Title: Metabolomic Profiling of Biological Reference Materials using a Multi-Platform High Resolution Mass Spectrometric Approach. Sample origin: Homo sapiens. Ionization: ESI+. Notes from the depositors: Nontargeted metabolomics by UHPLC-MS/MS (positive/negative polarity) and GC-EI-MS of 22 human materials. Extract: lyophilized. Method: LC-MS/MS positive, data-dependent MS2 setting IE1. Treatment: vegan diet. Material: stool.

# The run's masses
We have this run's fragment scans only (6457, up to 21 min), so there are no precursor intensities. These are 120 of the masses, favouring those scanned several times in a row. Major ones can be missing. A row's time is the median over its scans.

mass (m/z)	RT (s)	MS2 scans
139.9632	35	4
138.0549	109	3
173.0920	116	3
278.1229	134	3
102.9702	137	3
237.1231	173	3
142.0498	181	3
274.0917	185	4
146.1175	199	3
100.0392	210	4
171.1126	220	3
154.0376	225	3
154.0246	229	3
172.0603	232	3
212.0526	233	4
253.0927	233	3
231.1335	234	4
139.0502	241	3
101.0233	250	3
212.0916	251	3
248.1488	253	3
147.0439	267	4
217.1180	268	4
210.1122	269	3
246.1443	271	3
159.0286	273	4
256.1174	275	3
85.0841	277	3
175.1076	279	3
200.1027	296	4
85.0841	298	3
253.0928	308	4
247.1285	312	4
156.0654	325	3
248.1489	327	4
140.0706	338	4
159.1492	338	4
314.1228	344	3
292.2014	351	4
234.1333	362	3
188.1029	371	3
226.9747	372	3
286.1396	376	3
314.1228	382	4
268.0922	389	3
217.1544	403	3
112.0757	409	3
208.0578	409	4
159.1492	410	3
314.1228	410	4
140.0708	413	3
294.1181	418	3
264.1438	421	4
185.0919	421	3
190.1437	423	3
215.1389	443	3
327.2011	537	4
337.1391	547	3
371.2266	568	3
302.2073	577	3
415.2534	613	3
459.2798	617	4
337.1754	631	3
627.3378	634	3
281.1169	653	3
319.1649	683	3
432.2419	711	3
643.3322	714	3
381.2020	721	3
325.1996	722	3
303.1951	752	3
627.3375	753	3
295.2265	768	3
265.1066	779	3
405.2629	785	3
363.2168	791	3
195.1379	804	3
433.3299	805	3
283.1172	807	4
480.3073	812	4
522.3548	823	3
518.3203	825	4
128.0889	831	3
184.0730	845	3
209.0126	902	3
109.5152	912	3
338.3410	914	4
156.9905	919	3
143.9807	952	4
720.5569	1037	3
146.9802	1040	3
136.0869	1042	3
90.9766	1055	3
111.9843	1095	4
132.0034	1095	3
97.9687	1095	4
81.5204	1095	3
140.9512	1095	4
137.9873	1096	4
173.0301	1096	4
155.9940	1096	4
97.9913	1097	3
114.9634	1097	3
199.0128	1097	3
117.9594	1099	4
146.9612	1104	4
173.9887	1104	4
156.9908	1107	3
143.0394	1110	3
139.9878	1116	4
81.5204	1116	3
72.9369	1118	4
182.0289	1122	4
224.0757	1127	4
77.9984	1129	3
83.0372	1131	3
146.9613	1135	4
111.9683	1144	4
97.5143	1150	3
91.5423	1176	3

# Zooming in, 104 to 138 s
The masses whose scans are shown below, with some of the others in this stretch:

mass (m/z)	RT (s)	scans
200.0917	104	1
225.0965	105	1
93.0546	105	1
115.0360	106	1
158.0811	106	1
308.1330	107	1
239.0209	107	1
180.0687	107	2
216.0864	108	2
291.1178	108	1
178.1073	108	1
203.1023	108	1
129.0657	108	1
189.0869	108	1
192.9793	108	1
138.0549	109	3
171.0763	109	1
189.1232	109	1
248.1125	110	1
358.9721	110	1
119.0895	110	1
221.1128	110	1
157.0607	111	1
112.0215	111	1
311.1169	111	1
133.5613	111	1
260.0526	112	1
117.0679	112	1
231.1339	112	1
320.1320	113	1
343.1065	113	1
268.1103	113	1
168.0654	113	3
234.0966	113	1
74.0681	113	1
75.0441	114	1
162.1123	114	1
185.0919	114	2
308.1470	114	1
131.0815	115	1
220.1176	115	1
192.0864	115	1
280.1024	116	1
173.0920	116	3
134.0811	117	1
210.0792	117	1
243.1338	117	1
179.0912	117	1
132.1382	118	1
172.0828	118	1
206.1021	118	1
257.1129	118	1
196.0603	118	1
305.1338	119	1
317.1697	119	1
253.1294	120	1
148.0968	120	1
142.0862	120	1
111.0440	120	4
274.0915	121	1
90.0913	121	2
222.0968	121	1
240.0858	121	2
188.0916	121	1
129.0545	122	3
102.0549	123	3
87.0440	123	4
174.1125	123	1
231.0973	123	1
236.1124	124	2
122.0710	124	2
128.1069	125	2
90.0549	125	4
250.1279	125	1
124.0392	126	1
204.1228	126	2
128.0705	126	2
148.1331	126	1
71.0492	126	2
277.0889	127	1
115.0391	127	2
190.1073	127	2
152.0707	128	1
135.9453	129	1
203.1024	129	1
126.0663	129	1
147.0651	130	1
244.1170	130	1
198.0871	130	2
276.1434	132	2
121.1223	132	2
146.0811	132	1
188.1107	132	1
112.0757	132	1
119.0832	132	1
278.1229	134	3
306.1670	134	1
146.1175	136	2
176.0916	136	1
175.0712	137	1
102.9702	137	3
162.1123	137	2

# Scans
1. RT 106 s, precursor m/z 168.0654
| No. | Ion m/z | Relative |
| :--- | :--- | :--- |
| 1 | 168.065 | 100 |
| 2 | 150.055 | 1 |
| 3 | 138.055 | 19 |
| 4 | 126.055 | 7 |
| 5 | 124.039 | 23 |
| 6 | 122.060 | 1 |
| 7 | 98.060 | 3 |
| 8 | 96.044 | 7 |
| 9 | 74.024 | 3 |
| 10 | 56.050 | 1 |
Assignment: Ion formula C8H10NO3+; adduct and structure open.
Peaks:
168.065 = C8H10NO3+ precursor
150.055 = C8H8NO2+ (loss of H2O)
138.055 = C7H8NO2+ (loss of CH2O)
126.055 = C6H8NO2+ (loss of C2H2O)
124.039 = C6H6NO2+ (loss of C2H4O)
122.060 = C7H8NO+ (loss of CH2O2)
98.060 = C5H8NO+ (loss of C3H2O2)
96.044 = C5H6NO+ (loss of C3H4O2)
74.024 = C2H4NO2+ (loss of C6H6O)

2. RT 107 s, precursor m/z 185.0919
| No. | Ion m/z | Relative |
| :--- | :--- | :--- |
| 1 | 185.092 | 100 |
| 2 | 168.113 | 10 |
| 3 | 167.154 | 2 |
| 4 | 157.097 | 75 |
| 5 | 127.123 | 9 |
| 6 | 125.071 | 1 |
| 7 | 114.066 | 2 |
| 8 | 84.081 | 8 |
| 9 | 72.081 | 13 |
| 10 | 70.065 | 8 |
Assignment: Ion formula C8H13N2O3+; adduct and structure open. Class: Carboxylic acids and derivatives.
Peaks:
185.092 = C8H13N2O3+ precursor
157.097 = C7H13N2O2+ (loss of CO)
84.081 = C5H10N+
72.081 = C4H10N+
70.065 = C4H8N+

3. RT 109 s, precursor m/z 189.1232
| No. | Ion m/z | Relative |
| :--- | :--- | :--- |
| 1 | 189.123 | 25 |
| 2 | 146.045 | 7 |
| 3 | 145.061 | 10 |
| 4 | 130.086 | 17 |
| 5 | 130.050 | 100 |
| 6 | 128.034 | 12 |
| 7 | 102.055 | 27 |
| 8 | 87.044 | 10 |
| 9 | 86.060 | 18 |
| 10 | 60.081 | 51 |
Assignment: Ion formula C8H17N2O3+; adduct and structure open.
Peaks:
189.123 = C8H17N2O3+ precursor
145.061 = C5H9N2O3+ (loss of C3H8)
130.086 = C6H12NO2+ (loss of C2H5NO)
130.050 = C5H8NO3+ (loss of C3H9N)
102.055 = C4H8NO2+ (loss of C4H9NO)
87.044 = C4H7O2+
86.060 = C4H8NO+
60.081 = C3H10N+

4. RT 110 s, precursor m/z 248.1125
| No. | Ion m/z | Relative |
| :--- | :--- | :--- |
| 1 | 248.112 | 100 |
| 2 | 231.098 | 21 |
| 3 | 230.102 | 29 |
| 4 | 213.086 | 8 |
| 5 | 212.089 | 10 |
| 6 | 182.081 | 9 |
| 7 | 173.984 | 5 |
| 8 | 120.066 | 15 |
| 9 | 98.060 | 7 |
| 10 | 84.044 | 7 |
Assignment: Ion C10H18NO6+, likely [M+H]+ of C10H17NO6; structure open.
Peaks:
248.112 = C10H18NO6+ precursor
230.102 = C10H16NO5+ (loss of H2O)
182.081 = C9H12NO3+
120.066 = C4H10NO3+
98.060 = C5H8NO+
84.044 = C4H6NO+
Structure candidates for C10H17NO6 [M+H]+, most likely first:
CC(CCC(=O)O)C(=O)NC(C(=O)O)C(C)O: 14%
not listed: 86%

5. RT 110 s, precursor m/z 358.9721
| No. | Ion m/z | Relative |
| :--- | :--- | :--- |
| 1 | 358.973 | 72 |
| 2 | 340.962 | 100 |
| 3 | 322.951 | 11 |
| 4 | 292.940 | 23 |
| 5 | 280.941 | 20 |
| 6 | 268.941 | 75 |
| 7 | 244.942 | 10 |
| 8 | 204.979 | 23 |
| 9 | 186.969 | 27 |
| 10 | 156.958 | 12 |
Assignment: Reads as inorganic or metal-containing ion.

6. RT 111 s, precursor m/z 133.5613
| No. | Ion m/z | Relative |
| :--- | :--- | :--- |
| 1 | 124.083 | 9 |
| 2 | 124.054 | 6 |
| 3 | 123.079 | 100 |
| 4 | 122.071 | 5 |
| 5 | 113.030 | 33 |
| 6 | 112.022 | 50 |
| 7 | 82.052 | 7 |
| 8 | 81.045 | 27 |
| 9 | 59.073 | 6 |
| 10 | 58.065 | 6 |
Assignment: Formula: undetermined. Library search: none.

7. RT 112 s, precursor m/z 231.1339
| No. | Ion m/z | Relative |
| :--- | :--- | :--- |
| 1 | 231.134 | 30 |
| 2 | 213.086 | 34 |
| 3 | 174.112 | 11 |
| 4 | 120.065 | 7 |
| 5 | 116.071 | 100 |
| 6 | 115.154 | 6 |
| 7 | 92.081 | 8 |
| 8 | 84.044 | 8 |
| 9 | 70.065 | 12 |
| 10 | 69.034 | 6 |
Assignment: Best ion formula, uncertain: C10H19N2O4+. Class: Carboxylic acids and derivatives.
Peaks:
231.134 = C10H19N2O4+ precursor
174.112 = C8H16NO3+ (loss of C2H3NO)
120.065 = C4H10NO3+
116.071 = C5H10NO2+
84.044 = C4H6NO+
70.065 = C4H8N+
69.034 = C4H5O+

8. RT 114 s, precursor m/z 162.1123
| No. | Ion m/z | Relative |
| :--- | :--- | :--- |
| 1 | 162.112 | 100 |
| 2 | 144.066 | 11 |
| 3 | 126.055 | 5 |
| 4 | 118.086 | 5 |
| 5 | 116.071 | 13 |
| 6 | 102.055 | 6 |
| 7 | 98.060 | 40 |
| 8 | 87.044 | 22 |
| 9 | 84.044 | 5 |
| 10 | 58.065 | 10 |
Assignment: Ion formula C7H16NO3+; adduct and structure open.
Peaks:
162.112 = C7H16NO3+ precursor
118.086 = C5H12NO2+ (loss of C2H4O)
116.071 = C5H10NO2+ (loss of C2H6O)
102.055 = C4H8NO2+ (loss of C3H8O)
98.060 = C5H8NO+
87.044 = C4H7O2+ (loss of C3H9NO)
84.044 = C4H6NO+
58.065 = C3H8N+

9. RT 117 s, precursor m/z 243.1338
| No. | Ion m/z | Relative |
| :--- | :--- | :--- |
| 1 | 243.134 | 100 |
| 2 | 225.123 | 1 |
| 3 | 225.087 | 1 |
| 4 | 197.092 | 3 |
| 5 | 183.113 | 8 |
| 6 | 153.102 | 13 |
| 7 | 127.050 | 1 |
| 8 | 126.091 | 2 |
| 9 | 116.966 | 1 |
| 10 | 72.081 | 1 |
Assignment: Best ion formula, uncertain: C11H19N2O4+. This ion alone may not settle the call.
Peaks:
243.134 = C11H19N2O4+ precursor
225.123 = C11H17N2O3+ (loss of H2O)
197.092 = C9H13N2O3+ (loss of C2H6O)
183.113 = C9H15N2O2+ (loss of C2H4O2)
153.102 = C8H13N2O+ (loss of C3H6O3)
127.050 = C5H7N2O2+
126.091 = C7H12NO+
72.081 = C4H10N+

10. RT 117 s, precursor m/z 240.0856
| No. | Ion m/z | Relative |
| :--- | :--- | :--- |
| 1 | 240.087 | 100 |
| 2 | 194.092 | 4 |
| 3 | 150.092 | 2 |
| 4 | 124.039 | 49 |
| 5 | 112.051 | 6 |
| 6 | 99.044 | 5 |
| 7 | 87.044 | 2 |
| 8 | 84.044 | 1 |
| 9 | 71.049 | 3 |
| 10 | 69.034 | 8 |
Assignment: Tentatively O=C(O)c1ccc[n+](C2CC(O)C(CO)O2)c1 or a related isomer (C11H14NO5, [M]+).
Peaks:
240.087 = C11H14NO5+ precursor
124.039 = C6H6NO2+
99.044 = C5H7O2+
71.049 = C4H7O+
69.034 = C4H5O+
Structure candidates for C11H14NO5 [M]+, most likely first:
O=C(O)c1ccc[n+](C2CC(O)C(CO)O2)c1: 39%
O=C(O)c1ccc[n+](C2COC(CO)C2O)c1 (in silico): 3%
not listed: 58%

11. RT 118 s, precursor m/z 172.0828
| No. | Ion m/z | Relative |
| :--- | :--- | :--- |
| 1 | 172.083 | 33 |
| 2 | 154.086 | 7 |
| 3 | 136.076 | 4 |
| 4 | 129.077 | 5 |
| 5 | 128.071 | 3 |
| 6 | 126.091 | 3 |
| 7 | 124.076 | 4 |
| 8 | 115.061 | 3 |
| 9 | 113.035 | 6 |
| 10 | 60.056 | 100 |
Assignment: Ion C5H10N5O2+, likely [M+H]+ of C5H9N5O2; structure open.
Peaks:
172.083 = C5H10N5O2+ precursor
129.077 = C4H9N4O+ (loss of HNCO)
113.035 = C4H5N2O2+ (loss of CH5N3)

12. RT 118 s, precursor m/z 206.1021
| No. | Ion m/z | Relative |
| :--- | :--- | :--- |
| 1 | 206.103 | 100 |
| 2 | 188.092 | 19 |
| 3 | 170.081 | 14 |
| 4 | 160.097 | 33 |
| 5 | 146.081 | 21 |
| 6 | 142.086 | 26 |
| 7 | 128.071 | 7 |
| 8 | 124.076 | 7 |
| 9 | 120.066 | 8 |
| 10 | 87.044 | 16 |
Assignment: Ion formula C8H16NO5+; adduct and structure open. Class: Carboxylic acids and derivatives.
Peaks:
206.103 = C8H16NO5+ precursor
188.092 = C8H14NO4+ (loss of H2O)
170.081 = C8H12NO3+ (loss of 2 H2O)
160.097 = C7H14NO3+ (loss of CH2O2)
146.081 = C6H12NO3+ (loss of C2H4O2)
142.086 = C7H12NO2+ (loss of CH2O2 + H2O)
128.071 = C6H10NO2+ (loss of C2H6O3)
124.076 = C7H10NO+
120.066 = C4H10NO3+ (loss of C4H6O2)
87.044 = C4H7O2+

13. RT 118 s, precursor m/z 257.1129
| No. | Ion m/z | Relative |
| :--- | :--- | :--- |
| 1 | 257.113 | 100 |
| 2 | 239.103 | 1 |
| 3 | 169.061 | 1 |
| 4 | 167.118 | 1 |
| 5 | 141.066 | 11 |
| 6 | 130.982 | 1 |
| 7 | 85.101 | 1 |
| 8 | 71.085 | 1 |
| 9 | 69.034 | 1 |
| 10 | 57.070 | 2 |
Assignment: Ion C11H17N2O5+, likely [M+H]+ of C11H16N2O5; structure open.
Peaks:
257.113 = C11H17N2O5+ precursor
239.103 = C11H15N2O4+ (loss of H2O)
169.061 = C7H9N2O3+ (loss of C4H8O2)
167.118 = C9H15N2O+ (loss of C2H2O4)
141.066 = C6H9N2O2+
85.101 = C6H13+
71.085 = C5H11+
69.034 = C4H5O+
57.070 = C4H9+

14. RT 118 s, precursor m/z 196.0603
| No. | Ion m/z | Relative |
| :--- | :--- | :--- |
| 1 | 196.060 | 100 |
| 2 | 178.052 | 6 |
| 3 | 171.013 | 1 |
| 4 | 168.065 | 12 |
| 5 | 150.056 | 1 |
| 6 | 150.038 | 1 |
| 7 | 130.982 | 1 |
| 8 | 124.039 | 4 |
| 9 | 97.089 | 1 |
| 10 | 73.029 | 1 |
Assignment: Ion formula C9H10NO4+; adduct and structure open.
Peaks:
196.060 = C9H10NO4+ precursor
168.065 = C8H10NO3+ (loss of CO)
150.056 = C8H8NO2+ (loss of CH2O2)
124.039 = C6H6NO2+ (loss of C3H4O2)
73.029 = C3H5O2+
Structure candidates, most likely first:
O=C(O)CC[n+]1cccc(C(=O)O)c1 as [M]+ (in silico): 12%
CC(C(=O)O)[n+]1cccc(C(=O)O)c1 as [M]+ (in silico): 4%
4-Hydroxyhippuric acid, O=C(O)CNC(=O)c1ccc(O)cc1 as [M+H]+: 3%
not listed: 81%

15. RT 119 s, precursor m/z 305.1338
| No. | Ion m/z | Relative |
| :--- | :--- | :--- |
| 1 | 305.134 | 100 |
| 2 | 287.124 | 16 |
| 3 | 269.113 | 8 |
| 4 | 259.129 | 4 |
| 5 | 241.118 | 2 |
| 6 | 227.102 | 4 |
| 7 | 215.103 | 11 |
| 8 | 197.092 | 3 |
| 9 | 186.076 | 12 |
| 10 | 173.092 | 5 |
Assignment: Ion C12H21N2O7+, likely [M+H]+ of C12H20N2O7; structure open.
Peaks:
305.134 = C12H21N2O7+ precursor
287.124 = C12H19N2O6+ (loss of H2O)
269.113 = C12H17N2O5+ (loss of 2 H2O)
259.129 = C11H19N2O5+ (loss of CH2O2)
241.118 = C11H17N2O4+ (loss of CH2O2 + H2O)
227.102 = C10H15N2O4+ (loss of C2H6O3)
215.103 = C9H15N2O4+ (loss of C3H6O3)
197.092 = C9H13N2O3+
186.076 = C8H12NO4+
173.092 = C7H13N2O3+
Structure candidates for C12H20N2O7 [M+H]+, most likely first:
Deoxymugineic acid (DMA), O=C(O)C(O)CCNC(CCN1CCC1C(=O)O)C(=O)O: 12%
not listed: 88%

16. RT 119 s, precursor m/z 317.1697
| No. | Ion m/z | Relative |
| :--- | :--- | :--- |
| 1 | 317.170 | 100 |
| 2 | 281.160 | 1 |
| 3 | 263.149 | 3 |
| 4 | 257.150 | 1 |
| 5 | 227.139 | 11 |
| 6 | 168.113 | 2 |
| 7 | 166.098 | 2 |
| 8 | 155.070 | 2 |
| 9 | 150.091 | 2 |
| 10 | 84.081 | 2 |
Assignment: Precursor loses C2H4O2 to 257.150. By mass alone: 168.113 C8H14N3O+, 166.098 C8H12N3O+, 155.070 C8H11O3+, 150.091 C9H12NO+, 84.081 C5H10N+. Commonly read as 84.081 (lysine or pipecolate immonium), though other structures fit. Candidate ion formulas, none certain: C14H25N2O6+, score 0.11. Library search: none.

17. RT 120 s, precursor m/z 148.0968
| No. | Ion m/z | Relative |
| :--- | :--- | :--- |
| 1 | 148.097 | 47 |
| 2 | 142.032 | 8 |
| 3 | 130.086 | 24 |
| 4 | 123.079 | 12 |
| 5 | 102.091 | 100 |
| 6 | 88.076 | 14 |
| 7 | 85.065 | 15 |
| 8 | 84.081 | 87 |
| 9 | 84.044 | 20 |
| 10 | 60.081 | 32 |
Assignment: Ion formula C6H14NO3+; adduct and structure open.
Peaks:
148.097 = C6H14NO3+ precursor
130.086 = C6H12NO2+ (loss of H2O)
102.091 = C5H12NO+ (loss of CH2O2)
88.076 = C4H10NO+ (loss of C2H4O2)
85.065 = C5H9O+ (loss of CH5NO2)
84.081 = C5H10N+ (loss of CH2O2 + H2O)
84.044 = C4H6NO+
60.081 = C3H10N+ (loss of C3H4O3)

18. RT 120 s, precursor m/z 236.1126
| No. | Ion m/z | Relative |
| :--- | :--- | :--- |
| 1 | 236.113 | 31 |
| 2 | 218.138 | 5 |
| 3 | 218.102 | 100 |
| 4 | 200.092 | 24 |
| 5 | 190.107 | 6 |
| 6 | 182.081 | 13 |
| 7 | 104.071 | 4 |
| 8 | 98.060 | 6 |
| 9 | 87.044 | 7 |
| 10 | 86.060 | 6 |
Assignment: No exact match. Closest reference: a known compound, O=CC(NCC(O)CO)C(O)C(O)C(O)CO ([M+H]+ 254.1234), shifted by -18.0106 (-H2O). (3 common, 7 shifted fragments) That gives C9H18NO6+. Treat the relationship as a lead only.
Peaks:
236.113 = C9H18NO6+ precursor
218.102 = C9H16NO5+ (loss of H2O)
200.092 = C9H14NO4+ (loss of 2 H2O)
182.081 = C9H12NO3+ (loss of 3 H2O)
104.071 = C4H10NO2+
98.060 = C5H8NO+
86.060 = C4H8NO+

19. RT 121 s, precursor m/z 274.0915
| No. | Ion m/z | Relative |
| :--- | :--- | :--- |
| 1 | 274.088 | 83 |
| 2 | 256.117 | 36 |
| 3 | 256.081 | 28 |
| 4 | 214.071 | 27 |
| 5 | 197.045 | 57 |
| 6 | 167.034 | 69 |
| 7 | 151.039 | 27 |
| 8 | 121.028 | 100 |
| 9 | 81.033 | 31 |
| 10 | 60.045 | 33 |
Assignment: Ion formula C11H16NO7+; adduct and structure open.
Peaks:
256.081 = C11H14NO6+ (loss of H2O)
214.071 = C9H12NO5+ (loss of C2H4O2)
197.045 = C9H9O5+ (loss of C2H7NO2)
167.034 = C8H7O4+
151.039 = C8H7O3+
121.028 = C7H5O2+
81.033 = C5H5O+
60.045 = C2H6NO+

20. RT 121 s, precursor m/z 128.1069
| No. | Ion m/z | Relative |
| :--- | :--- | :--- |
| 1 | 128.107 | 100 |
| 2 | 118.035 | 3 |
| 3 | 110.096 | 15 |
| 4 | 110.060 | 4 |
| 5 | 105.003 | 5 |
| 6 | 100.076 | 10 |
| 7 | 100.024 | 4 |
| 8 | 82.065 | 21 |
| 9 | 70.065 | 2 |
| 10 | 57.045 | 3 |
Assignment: Ion formula C7H14NO+; adduct and structure open.
Peaks:
128.107 = C7H14NO+ precursor
110.096 = C7H12N+ (loss of H2O)
100.076 = C5H10NO+ (loss of C2H4)
82.065 = C5H8N+ (loss of C2H6O)
70.065 = C4H8N+ (loss of C3H6O)

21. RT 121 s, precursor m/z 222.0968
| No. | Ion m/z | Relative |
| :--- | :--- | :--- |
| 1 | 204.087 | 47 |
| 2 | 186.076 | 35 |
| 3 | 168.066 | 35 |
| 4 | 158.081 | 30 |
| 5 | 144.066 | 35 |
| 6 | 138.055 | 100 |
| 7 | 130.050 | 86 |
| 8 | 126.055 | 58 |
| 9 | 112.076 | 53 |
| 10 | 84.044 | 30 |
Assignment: Ion C8H16NO6+, likely [M+H]+ of C8H15NO6; structure open.
Peaks:
204.087 = C8H14NO5+ (loss of H2O)
186.076 = C8H12NO4+ (loss of 2 H2O)
168.066 = C8H10NO3+ (loss of 3 H2O)
158.081 = C7H12NO3+ (loss of CH2O2 + H2O)
144.066 = C6H10NO3+ (loss of C2H6O3)
138.055 = C7H8NO2+
130.050 = C5H8NO3+ (loss of C3H8O3)
126.055 = C6H8NO2+
112.076 = C6H10NO+
84.044 = C4H6NO+

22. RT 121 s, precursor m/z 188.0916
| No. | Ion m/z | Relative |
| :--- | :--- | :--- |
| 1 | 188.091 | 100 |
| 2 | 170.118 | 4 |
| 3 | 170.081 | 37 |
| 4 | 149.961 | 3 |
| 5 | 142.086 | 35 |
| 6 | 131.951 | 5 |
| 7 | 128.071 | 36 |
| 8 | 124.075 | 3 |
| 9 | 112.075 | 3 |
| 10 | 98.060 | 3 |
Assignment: Ion formula C8H14NO4+; adduct and structure open.
Peaks:
188.091 = C8H14NO4+ precursor
170.081 = C8H12NO3+ (loss of H2O)
142.086 = C7H12NO2+ (loss of CH2O2)
128.071 = C6H10NO2+ (loss of C2H4O2)
124.075 = C7H10NO+ (loss of CH2O2 + H2O)
112.075 = C6H10NO+ (loss of C2H4O3)
98.060 = C5H8NO+ (loss of C3H6O3)

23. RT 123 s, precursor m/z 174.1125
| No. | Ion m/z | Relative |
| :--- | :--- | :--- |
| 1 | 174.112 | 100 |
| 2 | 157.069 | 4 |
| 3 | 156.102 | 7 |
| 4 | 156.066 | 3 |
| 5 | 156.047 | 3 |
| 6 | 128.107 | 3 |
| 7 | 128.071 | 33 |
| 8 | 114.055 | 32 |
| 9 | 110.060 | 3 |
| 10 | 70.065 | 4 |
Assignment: Ion C8H16NO3+, likely [M+H]+ of C8H15NO3; structure open.
Peaks:
174.112 = C8H16NO3+ precursor
156.102 = C8H14NO2+ (loss of H2O)
128.107 = C7H14NO+ (loss of CH2O2)
128.071 = C6H10NO2+ (loss of C2H6O)
114.055 = C5H8NO2+ (loss of C3H8O)
110.060 = C6H8NO+
70.065 = C4H8N+

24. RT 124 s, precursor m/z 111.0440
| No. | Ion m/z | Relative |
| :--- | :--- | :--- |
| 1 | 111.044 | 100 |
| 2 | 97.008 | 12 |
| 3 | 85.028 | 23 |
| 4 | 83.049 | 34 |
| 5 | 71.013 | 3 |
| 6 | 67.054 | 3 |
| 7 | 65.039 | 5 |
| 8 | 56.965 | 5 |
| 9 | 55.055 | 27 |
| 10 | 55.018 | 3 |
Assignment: Ion formula C6H7O2+; adduct and structure open.
Peaks:
111.044 = C6H7O2+ precursor
85.028 = C4H5O2+ (loss of C2H2)
83.049 = C5H7O+ (loss of CO)
71.013 = C3H3O2+ (loss of C3H4)
67.054 = C5H7+ (loss of CO2)
65.039 = C5H5+ (loss of CH2O2)
55.055 = C4H7+ (loss of C2O2)
55.018 = C3H3O+ (loss of C3H4O)

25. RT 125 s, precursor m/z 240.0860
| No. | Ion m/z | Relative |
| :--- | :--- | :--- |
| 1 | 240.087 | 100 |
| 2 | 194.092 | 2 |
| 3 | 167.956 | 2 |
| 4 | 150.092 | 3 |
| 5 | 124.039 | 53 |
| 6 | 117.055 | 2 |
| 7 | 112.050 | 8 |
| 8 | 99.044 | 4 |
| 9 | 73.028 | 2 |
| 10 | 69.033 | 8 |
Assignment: Tentatively O=C(O)c1ccc[n+](C2CC(O)C(CO)O2)c1 or a related isomer (C11H14NO5, [M]+). Class: Pyridines and derivatives.
Peaks:
240.087 = C11H14NO5+ precursor
150.092 = C9H12NO+ (loss of C2H2O4)
124.039 = C6H6NO2+
99.044 = C5H7O2+
73.028 = C3H5O2+
69.033 = C4H5O+
Structure candidates for C11H14NO5 [M]+, most likely first:
O=C(O)c1ccc[n+](C2CC(O)C(CO)O2)c1: 39%
O=C(O)c1ccc[n+](C2COC(CO)C2O)c1 (in silico): 3%
not listed: 58%

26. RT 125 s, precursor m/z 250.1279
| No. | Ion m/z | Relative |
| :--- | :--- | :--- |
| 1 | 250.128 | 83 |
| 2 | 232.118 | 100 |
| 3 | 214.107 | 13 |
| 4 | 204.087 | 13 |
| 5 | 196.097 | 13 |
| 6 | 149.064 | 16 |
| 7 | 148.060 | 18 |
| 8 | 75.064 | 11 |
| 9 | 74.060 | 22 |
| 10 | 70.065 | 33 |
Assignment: Ion C10H20NO6+, likely [M+H]+ of C10H19NO6; structure open.
Peaks:
250.128 = C10H20NO6+ precursor
232.118 = C10H18NO5+ (loss of H2O)
214.107 = C10H16NO4+ (loss of 2 H2O)
204.087 = C8H14NO5+ (loss of C2H6O)
196.097 = C10H14NO3+ (loss of 3 H2O)
148.060 = C5H10NO4+
74.060 = C3H8NO+
70.065 = C4H8N+

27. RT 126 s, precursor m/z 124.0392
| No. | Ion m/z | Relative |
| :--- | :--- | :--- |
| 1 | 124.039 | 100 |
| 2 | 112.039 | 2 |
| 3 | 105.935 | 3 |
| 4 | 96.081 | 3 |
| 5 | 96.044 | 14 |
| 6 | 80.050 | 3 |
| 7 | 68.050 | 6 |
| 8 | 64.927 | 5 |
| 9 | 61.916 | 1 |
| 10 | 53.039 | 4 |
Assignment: Ion formula C6H6NO2+; adduct and structure open.
Peaks:
124.039 = C6H6NO2+ precursor
96.044 = C5H6NO+ (loss of CO)
80.050 = C5H6N+ (loss of CO2)
68.050 = C4H6N+ (loss of C2O2)
53.039 = C4H5+ (loss of C2HNO2)
Structure candidates for C6H7NO3 [M+H-H2O]+, most likely first:
3-hydroxy-5-(hydroxymethyl)-1H-pyridin-2-one, O=c1[nH]cc(CO)cc1O: 7%
2-hydroxy-1-methylpyrrole-3-carboxylic acid, Cn1ccc(C(=O)O)c1O: 5%
1-(hydroxymethyl)pyrrole-2-carboxylic acid, O=C(O)c1cccn1CO: 3%
not listed: 85%

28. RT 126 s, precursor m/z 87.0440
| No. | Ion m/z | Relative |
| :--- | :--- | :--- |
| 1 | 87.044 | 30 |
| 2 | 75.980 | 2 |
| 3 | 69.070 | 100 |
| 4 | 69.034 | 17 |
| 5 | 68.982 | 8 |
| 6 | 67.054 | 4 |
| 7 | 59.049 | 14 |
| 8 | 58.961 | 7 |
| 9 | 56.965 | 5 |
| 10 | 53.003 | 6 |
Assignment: Ion formula C4H7O2+; adduct and structure open. A better scan would help confirm this.

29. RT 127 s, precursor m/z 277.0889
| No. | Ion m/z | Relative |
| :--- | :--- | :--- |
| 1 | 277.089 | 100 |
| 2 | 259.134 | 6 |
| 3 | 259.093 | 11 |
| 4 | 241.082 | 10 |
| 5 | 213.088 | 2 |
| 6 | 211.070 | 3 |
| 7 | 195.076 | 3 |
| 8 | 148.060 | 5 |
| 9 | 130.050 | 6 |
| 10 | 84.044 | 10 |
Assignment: Ion formula C9H18NaO8+; adduct and structure open. This ion alone may not settle the call.

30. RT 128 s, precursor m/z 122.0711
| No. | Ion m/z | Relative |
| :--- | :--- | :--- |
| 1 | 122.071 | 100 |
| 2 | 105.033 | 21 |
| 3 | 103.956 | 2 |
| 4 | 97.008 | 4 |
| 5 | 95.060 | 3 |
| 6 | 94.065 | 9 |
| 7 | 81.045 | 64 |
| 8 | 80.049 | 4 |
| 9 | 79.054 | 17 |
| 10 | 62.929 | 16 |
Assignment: Ion formula C6H8N3+; adduct and structure open.
Peaks:
122.071 = C6H8N3+ precursor
95.060 = C5H7N2+ (loss of HCN)
81.045 = C4H5N2+ (loss of C2H3N)
80.049 = C5H6N+ (loss of CH2N2)

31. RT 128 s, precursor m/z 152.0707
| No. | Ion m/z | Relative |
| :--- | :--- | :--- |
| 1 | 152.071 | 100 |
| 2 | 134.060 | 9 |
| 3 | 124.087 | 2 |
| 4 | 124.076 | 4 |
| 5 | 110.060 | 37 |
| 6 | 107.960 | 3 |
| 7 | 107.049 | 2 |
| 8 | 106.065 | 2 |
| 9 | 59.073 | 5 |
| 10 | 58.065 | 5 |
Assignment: Ion formula C8H10NO2+; adduct and structure open.
Peaks:
152.071 = C8H10NO2+ precursor
134.060 = C8H8NO+ (loss of H2O)
124.076 = C7H10NO+ (loss of CO)
110.060 = C6H8NO+ (loss of C2H2O)
107.049 = C7H7O+ (loss of CH3NO)
106.065 = C7H8N+ (loss of CH2O2)

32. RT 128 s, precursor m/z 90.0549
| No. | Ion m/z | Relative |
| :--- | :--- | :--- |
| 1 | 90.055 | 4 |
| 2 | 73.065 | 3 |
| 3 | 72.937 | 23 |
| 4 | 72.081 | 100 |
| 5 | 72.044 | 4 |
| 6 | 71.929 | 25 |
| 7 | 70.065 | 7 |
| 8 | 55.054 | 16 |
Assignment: Ion formula C3H8NO2+; adduct and structure open. Some main peaks are unassigned, so the spectrum may be mixed.

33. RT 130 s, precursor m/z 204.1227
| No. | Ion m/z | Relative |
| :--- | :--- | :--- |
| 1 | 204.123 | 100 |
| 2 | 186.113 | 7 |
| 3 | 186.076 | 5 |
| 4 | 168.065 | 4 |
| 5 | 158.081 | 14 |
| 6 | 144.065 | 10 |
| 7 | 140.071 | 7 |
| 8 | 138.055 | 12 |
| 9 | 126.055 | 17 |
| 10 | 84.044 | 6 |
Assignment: Ion formula C9H18NO4+; adduct and structure open.
Peaks:
204.123 = C9H18NO4+ precursor
186.113 = C9H16NO3+ (loss of H2O)
158.081 = C7H12NO3+ (loss of C2H6O)
144.065 = C6H10NO3+ (loss of C3H8O)
140.071 = C7H10NO2+
138.055 = C7H8NO2+
126.055 = C6H8NO2+
84.044 = C4H6NO+

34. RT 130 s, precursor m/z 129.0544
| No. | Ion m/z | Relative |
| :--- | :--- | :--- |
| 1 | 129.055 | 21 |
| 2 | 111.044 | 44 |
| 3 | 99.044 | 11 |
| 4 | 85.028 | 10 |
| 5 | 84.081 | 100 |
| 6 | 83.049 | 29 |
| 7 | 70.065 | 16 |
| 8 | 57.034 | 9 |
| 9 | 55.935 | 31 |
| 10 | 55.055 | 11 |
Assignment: Precursor loses H2O to 111.044, CH2O to 99.044, CH2O2 to 83.049, C2H2O3 to 55.055. By mass alone: 111.044 C6H7O2+, 99.044 C5H7O2+, 85.028 C4H5O2+, 83.049 C5H7O+, 57.034 C3H5O+, 55.055 C4H7+. Formula: undetermined. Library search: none.

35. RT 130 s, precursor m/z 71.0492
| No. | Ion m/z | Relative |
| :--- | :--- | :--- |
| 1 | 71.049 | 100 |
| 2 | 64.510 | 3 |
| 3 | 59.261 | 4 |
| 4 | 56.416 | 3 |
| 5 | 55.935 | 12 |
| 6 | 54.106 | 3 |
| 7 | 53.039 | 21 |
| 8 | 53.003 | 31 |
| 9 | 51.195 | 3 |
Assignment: Best ion formula, uncertain: C4H7O+.

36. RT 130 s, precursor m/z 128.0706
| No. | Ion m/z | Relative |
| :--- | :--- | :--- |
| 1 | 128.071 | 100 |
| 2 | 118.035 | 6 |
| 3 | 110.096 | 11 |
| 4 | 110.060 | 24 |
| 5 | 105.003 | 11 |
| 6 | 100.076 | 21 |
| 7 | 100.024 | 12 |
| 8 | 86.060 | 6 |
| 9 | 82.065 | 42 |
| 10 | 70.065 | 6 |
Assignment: Ion formula C6H10NO2+; adduct and structure open.
Peaks:
128.071 = C6H10NO2+ precursor
110.060 = C6H8NO+ (loss of H2O)
100.076 = C5H10NO+ (loss of CO)
86.060 = C4H8NO+ (loss of C2H2O)
82.065 = C5H8N+ (loss of CH2O2)
70.065 = C4H8N+ (loss of C2H2O2)

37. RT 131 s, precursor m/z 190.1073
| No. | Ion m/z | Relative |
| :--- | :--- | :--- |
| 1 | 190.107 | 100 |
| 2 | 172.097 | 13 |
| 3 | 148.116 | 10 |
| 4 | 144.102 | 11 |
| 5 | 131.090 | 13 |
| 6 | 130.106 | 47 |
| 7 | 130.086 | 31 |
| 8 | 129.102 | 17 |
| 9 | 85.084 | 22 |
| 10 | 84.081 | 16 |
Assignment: Ion formula C8H16NO4+; adduct and structure open.

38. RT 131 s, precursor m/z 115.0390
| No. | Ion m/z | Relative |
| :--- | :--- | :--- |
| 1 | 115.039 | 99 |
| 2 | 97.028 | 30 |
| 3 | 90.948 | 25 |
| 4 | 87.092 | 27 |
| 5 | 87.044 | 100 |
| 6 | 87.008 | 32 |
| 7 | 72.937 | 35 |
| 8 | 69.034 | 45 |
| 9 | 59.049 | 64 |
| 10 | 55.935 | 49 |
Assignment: Precursor loses H2O to 97.028, CO to 87.044, C2H4 to 87.008, CH2O2 to 69.034. By mass alone: 97.028 C5H5O2+, 87.044 C4H7O2+, 87.008 C3H3O3+, 69.034 C4H5O+, 59.049 C3H7O+. Formula: undetermined. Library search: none.

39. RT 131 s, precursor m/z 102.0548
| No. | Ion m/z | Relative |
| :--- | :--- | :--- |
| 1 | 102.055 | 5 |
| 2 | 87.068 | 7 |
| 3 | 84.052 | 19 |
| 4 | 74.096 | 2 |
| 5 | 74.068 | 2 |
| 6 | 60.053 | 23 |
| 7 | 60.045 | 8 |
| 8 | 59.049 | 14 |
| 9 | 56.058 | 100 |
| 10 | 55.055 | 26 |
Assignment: Ion formula C4H8NO2+; adduct and structure open. Some main peaks are unassigned, so the spectrum may be mixed.

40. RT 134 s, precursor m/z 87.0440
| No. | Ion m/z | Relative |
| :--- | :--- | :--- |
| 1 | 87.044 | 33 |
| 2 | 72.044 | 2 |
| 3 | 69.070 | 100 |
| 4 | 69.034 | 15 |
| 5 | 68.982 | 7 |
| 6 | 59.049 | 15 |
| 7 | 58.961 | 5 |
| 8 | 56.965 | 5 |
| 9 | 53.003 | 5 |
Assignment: Ion formula C4H7O2+; adduct and structure open. A better scan would help confirm this.

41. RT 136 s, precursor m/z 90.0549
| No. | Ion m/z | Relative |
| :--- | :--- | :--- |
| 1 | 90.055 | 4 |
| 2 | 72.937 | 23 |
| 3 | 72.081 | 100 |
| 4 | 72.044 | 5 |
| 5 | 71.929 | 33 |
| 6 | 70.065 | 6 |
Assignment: Best ion formula, uncertain: C3H8NO2+. May be an in-source fragment. Some main peaks are unassigned, so the spectrum may be mixed.

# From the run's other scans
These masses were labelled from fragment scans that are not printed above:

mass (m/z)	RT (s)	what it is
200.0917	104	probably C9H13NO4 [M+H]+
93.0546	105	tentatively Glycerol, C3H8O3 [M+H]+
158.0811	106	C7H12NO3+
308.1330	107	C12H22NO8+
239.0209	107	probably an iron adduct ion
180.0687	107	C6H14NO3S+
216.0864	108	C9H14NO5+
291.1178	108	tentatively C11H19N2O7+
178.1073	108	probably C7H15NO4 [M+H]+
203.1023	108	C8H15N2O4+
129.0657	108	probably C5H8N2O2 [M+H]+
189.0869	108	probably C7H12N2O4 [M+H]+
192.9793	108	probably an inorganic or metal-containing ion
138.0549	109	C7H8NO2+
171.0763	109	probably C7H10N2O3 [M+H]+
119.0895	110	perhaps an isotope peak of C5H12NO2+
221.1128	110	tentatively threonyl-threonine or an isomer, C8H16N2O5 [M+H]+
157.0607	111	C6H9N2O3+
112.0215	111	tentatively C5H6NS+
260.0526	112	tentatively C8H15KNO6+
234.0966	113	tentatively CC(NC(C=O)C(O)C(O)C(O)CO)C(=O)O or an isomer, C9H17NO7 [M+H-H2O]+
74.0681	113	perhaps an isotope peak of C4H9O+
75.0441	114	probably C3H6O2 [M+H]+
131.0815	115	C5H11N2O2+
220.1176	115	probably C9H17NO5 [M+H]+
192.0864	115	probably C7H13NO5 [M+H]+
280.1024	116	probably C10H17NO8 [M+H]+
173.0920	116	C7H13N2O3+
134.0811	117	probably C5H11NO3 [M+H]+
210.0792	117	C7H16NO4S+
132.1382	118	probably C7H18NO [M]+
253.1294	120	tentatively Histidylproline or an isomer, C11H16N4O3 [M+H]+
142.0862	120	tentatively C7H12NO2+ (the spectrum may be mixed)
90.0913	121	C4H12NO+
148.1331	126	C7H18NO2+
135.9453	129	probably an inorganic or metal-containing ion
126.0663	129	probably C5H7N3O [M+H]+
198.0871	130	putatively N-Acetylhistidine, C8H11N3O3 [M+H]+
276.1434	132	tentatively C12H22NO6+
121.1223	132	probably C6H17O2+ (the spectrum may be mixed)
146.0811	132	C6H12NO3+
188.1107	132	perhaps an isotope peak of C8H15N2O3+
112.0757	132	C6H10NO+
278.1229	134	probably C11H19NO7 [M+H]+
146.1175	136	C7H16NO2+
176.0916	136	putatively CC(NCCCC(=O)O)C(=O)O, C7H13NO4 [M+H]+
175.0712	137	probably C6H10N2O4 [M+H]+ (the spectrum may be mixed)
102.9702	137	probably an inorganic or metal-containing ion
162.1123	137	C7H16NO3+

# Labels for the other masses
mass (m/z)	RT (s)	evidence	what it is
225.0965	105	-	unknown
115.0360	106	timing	probably [M+Na]+ of the molecule that gives 93.0546 (tentatively Glycerol)
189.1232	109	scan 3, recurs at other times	C8H17N2O3+ (perhaps background, or a peak's tail)
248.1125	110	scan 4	probably C10H17NO6 [M+H]+
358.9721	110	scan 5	probably an inorganic or metal-containing ion
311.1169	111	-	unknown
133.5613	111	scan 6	unknown
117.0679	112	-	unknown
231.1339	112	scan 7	tentatively C10H19N2O4+
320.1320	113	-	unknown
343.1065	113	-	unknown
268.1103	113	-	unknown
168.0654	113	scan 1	C8H10NO3+
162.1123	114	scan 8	C7H16NO3+
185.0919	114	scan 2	C8H13N2O3+
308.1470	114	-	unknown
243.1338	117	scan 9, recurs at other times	tentatively C11H19N2O4+ (perhaps background, or a peak's tail)
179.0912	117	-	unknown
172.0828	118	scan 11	probably C5H9N5O2 [M+H]+
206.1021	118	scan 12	C8H16NO5+
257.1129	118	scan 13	probably C11H16N2O5 [M+H]+
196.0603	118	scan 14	C9H10NO4+
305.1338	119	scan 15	probably C12H20N2O7 [M+H]+
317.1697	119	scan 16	unknown
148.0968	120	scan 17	C6H14NO3+
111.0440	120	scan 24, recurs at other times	C6H7O2+ (perhaps background, or a peak's tail)
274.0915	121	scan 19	C11H16NO7+
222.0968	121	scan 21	probably C8H15NO6 [M+H]+
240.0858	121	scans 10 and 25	tentatively O=C(O)c1ccc[n+](C2CC(O)C(CO)O2)c1 or an isomer, C11H14NO5 [M]+
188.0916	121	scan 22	C8H14NO4+
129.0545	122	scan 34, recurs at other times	unknown (perhaps background, or a peak's tail)
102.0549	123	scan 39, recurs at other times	probably C4H8NO2+ (the spectrum may be mixed) (perhaps background, or a peak's tail)
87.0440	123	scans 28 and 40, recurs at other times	probably C4H7O2+ (perhaps background, or a peak's tail)
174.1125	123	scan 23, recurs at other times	probably C8H15NO3 [M+H]+ (perhaps background, or a peak's tail)
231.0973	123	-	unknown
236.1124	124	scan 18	C9H18NO6+
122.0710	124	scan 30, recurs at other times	C6H8N3+ (perhaps background, or a peak's tail)
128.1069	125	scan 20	C7H14NO+
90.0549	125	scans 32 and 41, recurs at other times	probably C3H8NO2+ (the spectrum may be mixed) (perhaps background, or a peak's tail)
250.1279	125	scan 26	probably C10H19NO6 [M+H]+
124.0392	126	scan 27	C6H6NO2+
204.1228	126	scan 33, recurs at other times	C9H18NO4+ (perhaps background, or a peak's tail)
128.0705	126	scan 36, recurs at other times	C6H10NO2+ (perhaps background, or a peak's tail)
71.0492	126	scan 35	tentatively C4H7O+
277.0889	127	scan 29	probably C9H18NaO8+
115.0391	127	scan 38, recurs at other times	unknown (perhaps background, or a peak's tail)
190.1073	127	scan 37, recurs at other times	probably C8H16NO4+ (perhaps background, or a peak's tail)
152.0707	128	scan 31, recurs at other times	C8H10NO2+ (perhaps background, or a peak's tail)
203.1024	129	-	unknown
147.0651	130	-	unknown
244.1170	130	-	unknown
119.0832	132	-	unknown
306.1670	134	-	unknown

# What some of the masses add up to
- At 105 s, 2 masses probably come from one molecule, tentatively Glycerol (C3H8O3): 93.0546 [M+H]+ and 115.0360 [M+Na]+.